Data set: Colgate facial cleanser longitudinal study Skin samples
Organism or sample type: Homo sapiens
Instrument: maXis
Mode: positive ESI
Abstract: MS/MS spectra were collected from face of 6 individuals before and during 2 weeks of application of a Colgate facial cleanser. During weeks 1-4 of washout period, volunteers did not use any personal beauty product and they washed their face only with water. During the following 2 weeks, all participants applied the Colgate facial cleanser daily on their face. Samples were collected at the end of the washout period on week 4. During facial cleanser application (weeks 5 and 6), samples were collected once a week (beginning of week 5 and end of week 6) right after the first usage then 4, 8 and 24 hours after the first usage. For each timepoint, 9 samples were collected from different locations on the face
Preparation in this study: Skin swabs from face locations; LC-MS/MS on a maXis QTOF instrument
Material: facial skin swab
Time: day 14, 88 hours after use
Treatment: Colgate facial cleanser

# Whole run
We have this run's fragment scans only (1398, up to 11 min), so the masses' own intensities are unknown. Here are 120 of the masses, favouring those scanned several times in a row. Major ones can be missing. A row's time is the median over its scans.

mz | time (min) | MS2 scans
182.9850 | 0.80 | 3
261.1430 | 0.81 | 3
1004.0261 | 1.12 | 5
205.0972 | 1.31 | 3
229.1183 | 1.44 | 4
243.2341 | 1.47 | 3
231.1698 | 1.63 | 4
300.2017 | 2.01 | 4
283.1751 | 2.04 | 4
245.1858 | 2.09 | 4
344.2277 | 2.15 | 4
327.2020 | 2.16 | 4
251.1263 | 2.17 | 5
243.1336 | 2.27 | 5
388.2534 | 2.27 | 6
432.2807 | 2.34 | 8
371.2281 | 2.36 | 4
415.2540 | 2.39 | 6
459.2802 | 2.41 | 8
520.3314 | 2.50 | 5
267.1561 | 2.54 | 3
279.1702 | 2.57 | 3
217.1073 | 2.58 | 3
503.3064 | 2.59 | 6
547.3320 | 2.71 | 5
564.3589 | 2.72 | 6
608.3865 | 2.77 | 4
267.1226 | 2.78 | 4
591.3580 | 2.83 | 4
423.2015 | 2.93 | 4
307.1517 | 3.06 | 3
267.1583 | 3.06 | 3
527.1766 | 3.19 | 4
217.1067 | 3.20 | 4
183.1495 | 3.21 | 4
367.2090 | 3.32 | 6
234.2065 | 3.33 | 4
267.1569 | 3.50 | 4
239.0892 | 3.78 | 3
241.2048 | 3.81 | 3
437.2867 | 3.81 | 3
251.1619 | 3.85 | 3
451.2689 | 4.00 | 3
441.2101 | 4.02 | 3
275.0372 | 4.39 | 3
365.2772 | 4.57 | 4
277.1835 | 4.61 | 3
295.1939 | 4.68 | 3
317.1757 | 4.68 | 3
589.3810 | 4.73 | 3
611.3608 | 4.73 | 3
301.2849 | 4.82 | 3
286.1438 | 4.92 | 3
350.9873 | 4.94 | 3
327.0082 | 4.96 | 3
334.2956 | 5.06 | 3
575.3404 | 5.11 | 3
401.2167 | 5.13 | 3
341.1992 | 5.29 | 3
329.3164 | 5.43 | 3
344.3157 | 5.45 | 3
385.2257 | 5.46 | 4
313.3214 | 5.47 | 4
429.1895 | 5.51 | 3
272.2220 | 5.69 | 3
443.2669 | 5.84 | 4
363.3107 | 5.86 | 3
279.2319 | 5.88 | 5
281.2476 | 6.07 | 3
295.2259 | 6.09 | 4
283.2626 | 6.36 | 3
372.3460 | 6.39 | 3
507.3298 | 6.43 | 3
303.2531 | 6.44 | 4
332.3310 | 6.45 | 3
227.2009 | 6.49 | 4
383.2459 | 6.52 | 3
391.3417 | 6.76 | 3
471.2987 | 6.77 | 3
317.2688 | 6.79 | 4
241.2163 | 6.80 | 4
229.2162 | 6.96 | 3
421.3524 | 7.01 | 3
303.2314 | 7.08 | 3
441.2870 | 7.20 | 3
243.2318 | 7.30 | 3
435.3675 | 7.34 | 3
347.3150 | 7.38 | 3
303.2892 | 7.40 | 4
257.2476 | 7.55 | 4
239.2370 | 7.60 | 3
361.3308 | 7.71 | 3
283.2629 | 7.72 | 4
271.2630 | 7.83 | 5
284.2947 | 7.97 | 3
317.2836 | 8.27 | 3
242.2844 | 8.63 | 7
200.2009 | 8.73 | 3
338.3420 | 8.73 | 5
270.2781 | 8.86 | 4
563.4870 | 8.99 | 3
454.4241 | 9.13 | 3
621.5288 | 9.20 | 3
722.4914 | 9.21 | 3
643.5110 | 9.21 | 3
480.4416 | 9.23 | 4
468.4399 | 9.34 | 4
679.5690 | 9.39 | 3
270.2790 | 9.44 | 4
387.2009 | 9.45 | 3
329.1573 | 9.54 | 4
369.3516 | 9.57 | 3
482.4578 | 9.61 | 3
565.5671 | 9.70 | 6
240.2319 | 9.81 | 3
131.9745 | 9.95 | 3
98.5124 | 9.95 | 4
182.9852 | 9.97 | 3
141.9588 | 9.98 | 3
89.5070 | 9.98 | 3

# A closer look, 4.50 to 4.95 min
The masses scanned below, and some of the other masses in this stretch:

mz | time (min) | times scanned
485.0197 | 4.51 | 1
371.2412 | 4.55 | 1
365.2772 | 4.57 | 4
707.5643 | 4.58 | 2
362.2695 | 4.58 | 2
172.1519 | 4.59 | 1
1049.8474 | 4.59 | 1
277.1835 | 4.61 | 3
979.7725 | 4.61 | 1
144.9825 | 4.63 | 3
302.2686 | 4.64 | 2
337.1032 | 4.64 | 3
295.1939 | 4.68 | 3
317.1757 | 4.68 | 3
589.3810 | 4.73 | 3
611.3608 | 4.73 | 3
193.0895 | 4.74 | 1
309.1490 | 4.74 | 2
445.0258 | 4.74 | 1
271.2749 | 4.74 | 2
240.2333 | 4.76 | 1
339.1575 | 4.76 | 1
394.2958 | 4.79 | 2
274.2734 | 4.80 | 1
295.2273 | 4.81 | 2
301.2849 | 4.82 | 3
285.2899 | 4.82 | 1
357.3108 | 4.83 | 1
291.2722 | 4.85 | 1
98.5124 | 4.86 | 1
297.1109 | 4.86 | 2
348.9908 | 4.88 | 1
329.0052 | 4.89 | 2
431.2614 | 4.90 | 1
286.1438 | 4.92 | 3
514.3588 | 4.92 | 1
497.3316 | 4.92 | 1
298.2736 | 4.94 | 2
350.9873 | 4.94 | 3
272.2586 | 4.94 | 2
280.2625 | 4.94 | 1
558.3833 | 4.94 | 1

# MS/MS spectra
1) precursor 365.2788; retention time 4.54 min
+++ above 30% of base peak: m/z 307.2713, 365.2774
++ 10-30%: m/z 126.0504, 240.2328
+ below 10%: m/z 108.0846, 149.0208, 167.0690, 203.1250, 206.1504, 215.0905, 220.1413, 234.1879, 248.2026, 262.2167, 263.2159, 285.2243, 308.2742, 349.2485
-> [M+Na]+ of C19H38N2O3; probably Lauramidopropyl betaine, CCCCCCCCCCCC(=O)NCCC[N+](C)(C)CC(=O)[O-] or a near isomer.
Assigned peaks:
  167.0690: C7H12NaO3+ (loss of C12H26N2)
  206.1504: C11H21NNaO+ (loss of C8H17NO2)
  240.2328: C15H30NO+ (loss of C4H8NNaO2)
  248.2026: C16H26NO+
  262.2167: C17H28NO+
  307.2713: C17H36N2NaO+ (loss of C2H2O2)
  349.2485: C18H34N2NaO3+ (loss of CH4)
  365.2774: C19H38N2NaO3+ (precursor)

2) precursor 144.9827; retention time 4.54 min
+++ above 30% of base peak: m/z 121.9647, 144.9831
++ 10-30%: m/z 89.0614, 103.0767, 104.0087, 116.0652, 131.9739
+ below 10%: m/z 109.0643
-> Best ion formula, uncertain: C5H2N2NaS+. Much of the strong signal is not assigned to this ion.

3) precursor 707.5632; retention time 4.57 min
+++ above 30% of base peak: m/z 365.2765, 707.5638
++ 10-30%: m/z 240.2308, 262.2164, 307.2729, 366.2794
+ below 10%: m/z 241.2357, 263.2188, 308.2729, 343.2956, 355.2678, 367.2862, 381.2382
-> Appears at about the same time as scan 1, and the two masses fit one molecule, C19H38N2O3, as [M+Na]+ there and [2M+Na]+ here. That would make the ion C38H76N4NaO6+.

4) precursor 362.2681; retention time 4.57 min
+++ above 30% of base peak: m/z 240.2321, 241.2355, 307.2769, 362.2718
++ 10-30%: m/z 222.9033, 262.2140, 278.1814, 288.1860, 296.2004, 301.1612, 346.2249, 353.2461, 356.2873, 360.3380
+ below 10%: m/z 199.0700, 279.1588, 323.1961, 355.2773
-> Ion formula C22H36NO3+; adduct and structure open.

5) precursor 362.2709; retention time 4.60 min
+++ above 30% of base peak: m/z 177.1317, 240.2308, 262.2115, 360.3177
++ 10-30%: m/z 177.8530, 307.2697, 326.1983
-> Ion formula C22H36NO3+; adduct and structure open. A better scan would help confirm this.

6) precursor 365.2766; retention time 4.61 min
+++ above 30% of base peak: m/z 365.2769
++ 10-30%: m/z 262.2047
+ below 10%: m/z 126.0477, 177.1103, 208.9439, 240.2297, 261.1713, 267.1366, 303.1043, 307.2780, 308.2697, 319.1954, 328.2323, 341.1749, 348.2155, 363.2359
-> Best ion formula, uncertain: C19H38N2NaO3+.

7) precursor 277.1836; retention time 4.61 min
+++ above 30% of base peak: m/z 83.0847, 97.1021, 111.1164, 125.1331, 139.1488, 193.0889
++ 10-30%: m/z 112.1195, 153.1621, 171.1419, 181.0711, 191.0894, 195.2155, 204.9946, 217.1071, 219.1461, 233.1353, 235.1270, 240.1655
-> Best ion formula, uncertain: C14H29O3S+.

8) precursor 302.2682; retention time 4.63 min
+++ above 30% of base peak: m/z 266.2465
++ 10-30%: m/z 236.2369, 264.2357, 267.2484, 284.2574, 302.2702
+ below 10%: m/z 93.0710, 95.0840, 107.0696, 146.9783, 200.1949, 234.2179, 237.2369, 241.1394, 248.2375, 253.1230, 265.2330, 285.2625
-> Best ion formula, uncertain: C17H36NO3+. A better scan would help confirm this.
Assigned peaks:
  236.2369: C16H30N+
  248.2375: C17H30N+ (loss of 3 H2O)
  266.2465: C17H32NO+ (loss of 2 H2O)
  284.2574: C17H34NO2+ (loss of H2O)
  302.2702: C17H36NO3+ (precursor)

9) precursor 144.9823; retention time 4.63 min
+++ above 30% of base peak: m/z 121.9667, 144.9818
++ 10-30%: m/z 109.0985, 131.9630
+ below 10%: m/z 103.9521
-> Best ion formula, uncertain: C5H2N2NaS+. A better scan would help confirm this.

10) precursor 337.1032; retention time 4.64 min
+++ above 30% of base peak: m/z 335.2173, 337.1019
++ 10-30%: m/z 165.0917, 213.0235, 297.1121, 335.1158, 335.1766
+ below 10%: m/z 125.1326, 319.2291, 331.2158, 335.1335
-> Best ion formula, uncertain: C18H18NaO5+. This ion alone may not settle the call.

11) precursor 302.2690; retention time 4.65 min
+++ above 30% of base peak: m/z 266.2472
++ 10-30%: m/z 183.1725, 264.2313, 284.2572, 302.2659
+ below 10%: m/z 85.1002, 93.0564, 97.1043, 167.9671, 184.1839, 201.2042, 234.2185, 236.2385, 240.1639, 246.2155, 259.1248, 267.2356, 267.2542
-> A weak lead: SPB 17:1;O3, C17H35NO3, [M+H]+.
Assigned peaks:
  236.2385: C16H30N+
  266.2472: C17H32NO+ (loss of 2 H2O)
  284.2572: C17H34NO2+ (loss of H2O)
  302.2659: C17H36NO3+ (precursor)

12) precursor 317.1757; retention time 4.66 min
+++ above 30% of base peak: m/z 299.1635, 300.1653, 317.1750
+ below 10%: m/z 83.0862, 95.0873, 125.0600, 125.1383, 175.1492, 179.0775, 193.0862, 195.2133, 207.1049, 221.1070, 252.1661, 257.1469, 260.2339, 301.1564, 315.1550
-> Best ion formula, uncertain: C19H25O4+. A better scan would help confirm this.
Assigned peaks:
  83.0862: C6H11+
  125.0600: C7H9O2+ (loss of C12H16O2)
  175.1492: C13H19+ (loss of C6H6O4)
  193.0862: C11H13O3+ (loss of C8H12O)
  299.1635: C19H23O3+ (loss of H2O)
  317.1750: C19H25O4+ (precursor)

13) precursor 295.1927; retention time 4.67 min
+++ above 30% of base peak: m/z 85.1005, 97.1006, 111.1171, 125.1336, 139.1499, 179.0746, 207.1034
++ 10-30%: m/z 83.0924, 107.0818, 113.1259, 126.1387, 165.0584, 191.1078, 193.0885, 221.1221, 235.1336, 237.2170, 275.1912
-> C14H31O4S+; most likely C14H30O4S as [M+H]+. No structure assigned.
Assigned peaks:
  85.1005: C6H13+
  97.1006: C7H13+
  111.1171: C8H15+
  125.1336: C9H17+
  165.0584: C6H13O3S+ (loss of C8H18O)
  179.0746: C7H15O3S+ (loss of C7H16O)
  193.0885: C8H17O3S+ (loss of C6H14O)
  207.1034: C9H19O3S+ (loss of C5H12O)
  221.1221: C10H21O3S+ (loss of C4H10O)
Candidates for C14H30O4S [M+H]+, with the chance of each:
  sodium-tetradecyl-sulfate, CCCCC(CC)CCC(CC(C)C)OS(=O)(=O)O 25%
  9-hydroxytetradecane-3-sulfonic acid, CCCCCC(O)CCCCCC(CC)S(=O)(=O)O 5%
  7-hydroxytetradecane-5-sulfonic acid, CCCCCCCC(O)CC(CCCC)S(=O)(=O)O 4%
  9-hydroxytetradecane-2-sulfonic acid, CCCCCC(O)CCCCCCC(C)S(=O)(=O)O 3%
  something else 63%

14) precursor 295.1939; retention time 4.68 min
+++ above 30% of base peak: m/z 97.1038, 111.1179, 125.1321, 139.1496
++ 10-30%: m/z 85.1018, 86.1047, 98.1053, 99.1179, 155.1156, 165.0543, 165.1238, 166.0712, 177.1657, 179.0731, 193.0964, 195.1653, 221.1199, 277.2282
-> Best ion formula, uncertain: C14H31O4S+. Much of the strong signal is not assigned to this ion.

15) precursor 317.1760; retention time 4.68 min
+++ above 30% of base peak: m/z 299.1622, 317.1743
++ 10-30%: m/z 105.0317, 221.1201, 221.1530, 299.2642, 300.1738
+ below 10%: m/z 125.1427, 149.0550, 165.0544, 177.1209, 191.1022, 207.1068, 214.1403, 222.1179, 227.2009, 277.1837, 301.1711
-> Appears at about the same time as scan 13, and the two masses fit one molecule, C14H30O4S, as [M+H]+ there and [M+Na]+ here. Without that clue: Best ion formula, uncertain: C19H25O4+. A better scan would help confirm this.
Assigned peaks:
  165.0544: C9H9O3+ (loss of C10H16O)
  221.1530: C14H21O2+ (loss of C5H4O2)
  299.1622: C19H23O3+ (loss of H2O)
  317.1743: C19H25O4+ (precursor)

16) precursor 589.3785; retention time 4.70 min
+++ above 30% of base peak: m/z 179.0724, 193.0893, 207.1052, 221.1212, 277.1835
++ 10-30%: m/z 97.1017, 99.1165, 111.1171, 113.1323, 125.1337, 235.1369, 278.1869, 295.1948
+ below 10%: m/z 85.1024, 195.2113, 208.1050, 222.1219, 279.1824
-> Elutes with scan 13, and the two masses fit one molecule, C14H30O4S, as [M+H]+ there and [2M+H]+ here. That would make the ion C28H61O8S2+.
Assigned peaks:
  85.1024: C6H13+
  97.1017: C7H13+
  99.1165: C7H15+
  111.1171: C8H15+
  113.1323: C8H17+
  125.1337: C9H17+
  179.0724: C7H15O3S+
  193.0893: C8H17O3S+
  195.2113: C14H27+
  207.1052: C9H19O3S+
  221.1212: C10H21O3S+
  235.1369: C11H23O3S+
  277.1835: C14H29O3S+
  295.1948: C14H31O4S+

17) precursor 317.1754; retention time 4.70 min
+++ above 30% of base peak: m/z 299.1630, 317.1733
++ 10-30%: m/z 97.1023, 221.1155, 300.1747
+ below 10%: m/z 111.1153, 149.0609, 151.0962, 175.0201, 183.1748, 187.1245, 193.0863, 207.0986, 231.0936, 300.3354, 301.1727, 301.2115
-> Elutes with scan 13, and the two masses fit one molecule, C14H30O4S, as [M+H]+ there and [M+Na]+ here. Without that clue: Best ion formula, uncertain: C19H25O4+. A better scan would help confirm this.
Assigned peaks:
  97.1023: C7H13+
  151.0962: C6H15O4+ (loss of C13H10)
  193.0863: C11H13O3+ (loss of C8H12O)
  299.1630: C19H23O3+ (loss of H2O)
  317.1733: C19H25O4+ (precursor)

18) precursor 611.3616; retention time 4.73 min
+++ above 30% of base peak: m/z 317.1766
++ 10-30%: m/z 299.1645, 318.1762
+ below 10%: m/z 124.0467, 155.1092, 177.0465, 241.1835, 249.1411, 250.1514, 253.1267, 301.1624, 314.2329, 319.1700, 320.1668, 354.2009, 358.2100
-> Comes out with scan 13, and the two masses fit one molecule, C14H30O4S, as [M+H]+ there and [2M+Na]+ here. The ion is then C28H60NaO8S2+.

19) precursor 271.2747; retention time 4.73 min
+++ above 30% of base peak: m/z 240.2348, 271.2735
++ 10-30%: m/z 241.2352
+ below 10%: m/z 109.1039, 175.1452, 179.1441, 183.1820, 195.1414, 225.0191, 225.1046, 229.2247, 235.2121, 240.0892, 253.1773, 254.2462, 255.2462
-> Best ion formula, uncertain: C16H35N2O+. A better scan would help confirm this.

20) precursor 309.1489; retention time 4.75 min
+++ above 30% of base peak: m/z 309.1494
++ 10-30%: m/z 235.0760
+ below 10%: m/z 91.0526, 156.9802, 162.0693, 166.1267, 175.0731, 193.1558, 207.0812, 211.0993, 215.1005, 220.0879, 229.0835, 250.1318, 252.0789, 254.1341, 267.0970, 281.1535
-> Best ion formula, uncertain: C20H21O3+.

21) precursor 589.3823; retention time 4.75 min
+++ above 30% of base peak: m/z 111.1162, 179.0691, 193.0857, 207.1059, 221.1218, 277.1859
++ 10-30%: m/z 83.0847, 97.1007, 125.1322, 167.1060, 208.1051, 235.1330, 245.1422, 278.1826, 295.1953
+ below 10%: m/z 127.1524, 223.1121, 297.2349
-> Appears at about the same time as scan 13, and together they fit one molecule, C14H30O4S, as [M+H]+ there and [2M+H]+ here. So this ion is probably C28H61O8S2+.
Assigned peaks:
  83.0847: C6H11+
  97.1007: C7H13+
  111.1162: C8H15+
  125.1322: C9H17+
  167.1060: C10H15O2+
  179.0691: C10H11O3+
  193.0857: C11H13O3+
  207.1059: C9H19O3S+
  221.1218: C10H21O3S+
  235.1330: C14H19O3+
  295.1953: C14H31O4S+

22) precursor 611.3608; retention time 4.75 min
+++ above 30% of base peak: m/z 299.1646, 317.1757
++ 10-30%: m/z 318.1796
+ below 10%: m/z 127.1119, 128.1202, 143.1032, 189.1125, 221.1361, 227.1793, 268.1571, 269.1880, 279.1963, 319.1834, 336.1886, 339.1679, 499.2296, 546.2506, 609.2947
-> Elutes with scan 13, and the two masses fit one molecule, C14H30O4S, as [M+H]+ there and [2M+Na]+ here. Going by this scan only: Best ion formula, uncertain: C29H55O13+. A better scan would help confirm this.
Assigned peaks:
  127.1119: C8H15O+
  189.1125: C9H17O4+
  227.1793: C17H23+
  269.1880: C19H25O+
  279.1963: C17H27O3+
  299.1646: C19H23O3+
  317.1757: C19H25O4+
  339.1679: C14H27O9+

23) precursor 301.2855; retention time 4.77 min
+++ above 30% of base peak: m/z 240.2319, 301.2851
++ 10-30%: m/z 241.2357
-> [M+H]+ of C17H36N2O2; probably lauramidopropyl dimethylamine oxide, CCCCCCCCCCCC(=O)NCCC[N+](C)(C)[O-] or a near isomer. Likely class: Fatty Acyls.
Assigned peaks:
  240.2319: C15H30NO+ (loss of C2H7NO)
  301.2851: C17H37N2O2+ (precursor)

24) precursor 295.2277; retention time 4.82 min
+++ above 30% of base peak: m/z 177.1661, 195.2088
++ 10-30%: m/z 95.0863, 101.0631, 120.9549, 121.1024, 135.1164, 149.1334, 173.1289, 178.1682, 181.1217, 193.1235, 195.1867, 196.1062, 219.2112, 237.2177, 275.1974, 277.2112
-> Ion formula C18H31O3+; adduct and structure open. A better scan would help confirm this. Much of the strong signal is not assigned to this ion.

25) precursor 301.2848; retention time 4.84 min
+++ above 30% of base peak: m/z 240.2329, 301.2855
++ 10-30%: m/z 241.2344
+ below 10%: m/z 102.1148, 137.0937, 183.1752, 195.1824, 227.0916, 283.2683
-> C17H37N2O2+; most likely C17H36N2O2 as [M+H]+. No structure assigned. A better scan would help confirm this.
Assigned peaks:
  240.2329: C15H30NO+ (loss of C2H7NO)
  301.2855: C17H37N2O2+ (precursor)
Candidates for C17H36N2O2 [M+H]+, with the chance of each:
  lauramidopropyl dimethylamine oxide, CCCCCCCCCCCC(=O)NCCC[N+](C)(C)[O-] 45%
  something else 55%

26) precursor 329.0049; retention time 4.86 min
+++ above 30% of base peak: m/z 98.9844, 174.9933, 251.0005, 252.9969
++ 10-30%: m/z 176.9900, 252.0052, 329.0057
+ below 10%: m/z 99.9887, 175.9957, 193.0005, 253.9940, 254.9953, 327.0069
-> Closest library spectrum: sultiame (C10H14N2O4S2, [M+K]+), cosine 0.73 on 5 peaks; too weak to name it. No confident formula.

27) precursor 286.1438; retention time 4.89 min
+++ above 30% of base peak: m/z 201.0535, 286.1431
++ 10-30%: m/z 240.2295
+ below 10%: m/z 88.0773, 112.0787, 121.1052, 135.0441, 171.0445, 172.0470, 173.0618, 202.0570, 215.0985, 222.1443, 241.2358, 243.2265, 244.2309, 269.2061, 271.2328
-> Ion formula C17H20NO3+; adduct and structure open.
Assigned peaks:
  135.0441: C8H7O2+ (loss of C9H13NO)
  171.0445: C11H7O2+ (loss of C6H13NO)
  201.0535: C12H9O3+ (loss of C5H11N)
  286.1431: C17H20NO3+ (precursor)

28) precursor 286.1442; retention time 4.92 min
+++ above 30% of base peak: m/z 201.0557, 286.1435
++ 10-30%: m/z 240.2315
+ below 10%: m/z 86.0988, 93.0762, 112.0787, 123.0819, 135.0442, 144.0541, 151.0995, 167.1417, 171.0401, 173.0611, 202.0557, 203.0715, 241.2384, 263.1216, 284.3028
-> Ion formula C17H20NO3+; adduct and structure open. Likely class: Benzodioxoles. A better scan would help confirm this.
Assigned peaks:
  123.0819: C8H11O+ (loss of C9H9NO2)
  135.0442: C8H7O2+ (loss of C9H13NO)
  173.0611: C11H9O2+ (loss of C6H11NO)
  201.0557: C12H9O3+ (loss of C5H11N)
  286.1435: C17H20NO3+ (precursor)

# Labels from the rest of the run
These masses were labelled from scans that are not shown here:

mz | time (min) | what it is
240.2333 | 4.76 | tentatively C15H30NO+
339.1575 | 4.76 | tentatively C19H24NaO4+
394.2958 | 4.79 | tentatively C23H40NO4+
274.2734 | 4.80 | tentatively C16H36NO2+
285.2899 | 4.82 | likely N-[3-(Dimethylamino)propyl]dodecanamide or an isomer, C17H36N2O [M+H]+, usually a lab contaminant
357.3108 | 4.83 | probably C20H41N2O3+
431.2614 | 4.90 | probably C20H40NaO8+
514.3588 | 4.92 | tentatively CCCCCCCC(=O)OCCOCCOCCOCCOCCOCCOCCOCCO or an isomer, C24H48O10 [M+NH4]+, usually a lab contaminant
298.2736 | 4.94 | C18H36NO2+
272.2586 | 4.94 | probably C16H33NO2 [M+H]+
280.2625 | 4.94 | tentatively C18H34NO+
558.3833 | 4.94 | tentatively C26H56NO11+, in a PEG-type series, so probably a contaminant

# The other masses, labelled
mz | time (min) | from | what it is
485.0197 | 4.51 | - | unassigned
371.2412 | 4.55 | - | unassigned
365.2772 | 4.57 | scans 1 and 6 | likely Lauramidopropyl betaine or an isomer, C19H38N2O3 [M+Na]+, usually a lab contaminant
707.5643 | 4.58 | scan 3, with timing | probably [2M+Na]+ of the molecule that gives 365.2772 (likely Lauramidopropyl betaine or an isomer), usually a lab contaminant
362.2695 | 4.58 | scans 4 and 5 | probably C22H36NO3+
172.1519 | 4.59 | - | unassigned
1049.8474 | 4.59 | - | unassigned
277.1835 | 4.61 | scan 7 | tentatively C14H29O3S+
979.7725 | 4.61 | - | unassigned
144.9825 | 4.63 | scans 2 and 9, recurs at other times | tentatively C5H2N2NaS+ (the spectrum may be mixed) (perhaps background, or a peak's tail)
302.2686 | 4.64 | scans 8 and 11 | tentatively SPB 17:1;O3, C17H35NO3 [M+H]+
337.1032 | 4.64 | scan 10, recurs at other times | tentatively C18H18NaO5+ (perhaps background, or a peak's tail)
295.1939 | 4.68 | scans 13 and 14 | probably C14H30O4S [M+H]+
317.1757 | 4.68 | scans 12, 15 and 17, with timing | tentatively C19H25O4+, though it may just be [M+Na]+ of the molecule that gives 295.1939 (C14H30O4S)
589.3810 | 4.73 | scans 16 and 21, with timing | probably [2M+H]+ of the molecule that gives 295.1939 (C14H30O4S)
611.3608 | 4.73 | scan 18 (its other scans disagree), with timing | probably [2M+Na]+ of the molecule that gives 295.1939 (C14H30O4S)
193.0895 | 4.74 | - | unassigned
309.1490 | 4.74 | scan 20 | tentatively C20H21O3+
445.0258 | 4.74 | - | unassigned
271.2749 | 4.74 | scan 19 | tentatively C16H35N2O+
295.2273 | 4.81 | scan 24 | probably C18H31O3+ (the spectrum may be mixed)
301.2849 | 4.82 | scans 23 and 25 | likely lauramidopropyl dimethylamine oxide or an isomer, C17H36N2O2 [M+H]+, usually a lab contaminant
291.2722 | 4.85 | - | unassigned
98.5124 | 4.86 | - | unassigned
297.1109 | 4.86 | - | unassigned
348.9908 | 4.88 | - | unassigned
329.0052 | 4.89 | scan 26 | unassigned
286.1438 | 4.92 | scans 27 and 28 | C17H20NO3+
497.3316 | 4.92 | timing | probably [M+H]+ of the molecule that gives 514.3588 (tentatively CCCCCCCC(=O)OCCOCCOCCOCCOCCOCCOCCOCCO or an isomer), usually a lab contaminant
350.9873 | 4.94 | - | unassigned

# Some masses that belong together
- At 4.57 min, 2 masses probably come from one molecule, likely Lauramidopropyl betaine or an isomer (C19H38N2O3), usually a lab contaminant: 365.2772 [M+Na]+ and 707.5643 [2M+Na]+.
- At 4.68 min, 3 masses probably come from one molecule, C14H30O4S: 295.1939 [M+H]+, 589.3810 [2M+H]+ and 611.3608 [2M+Na]+.
- At 4.92 min, 2 masses probably come from one molecule, tentatively CCCCCCCC(=O)OCCOCCOCCOCCOCCOCCOCCOCCO or an isomer (C24H48O10), usually a lab contaminant: 514.3588 [M+NH4]+ and 497.3316 [M+H]+.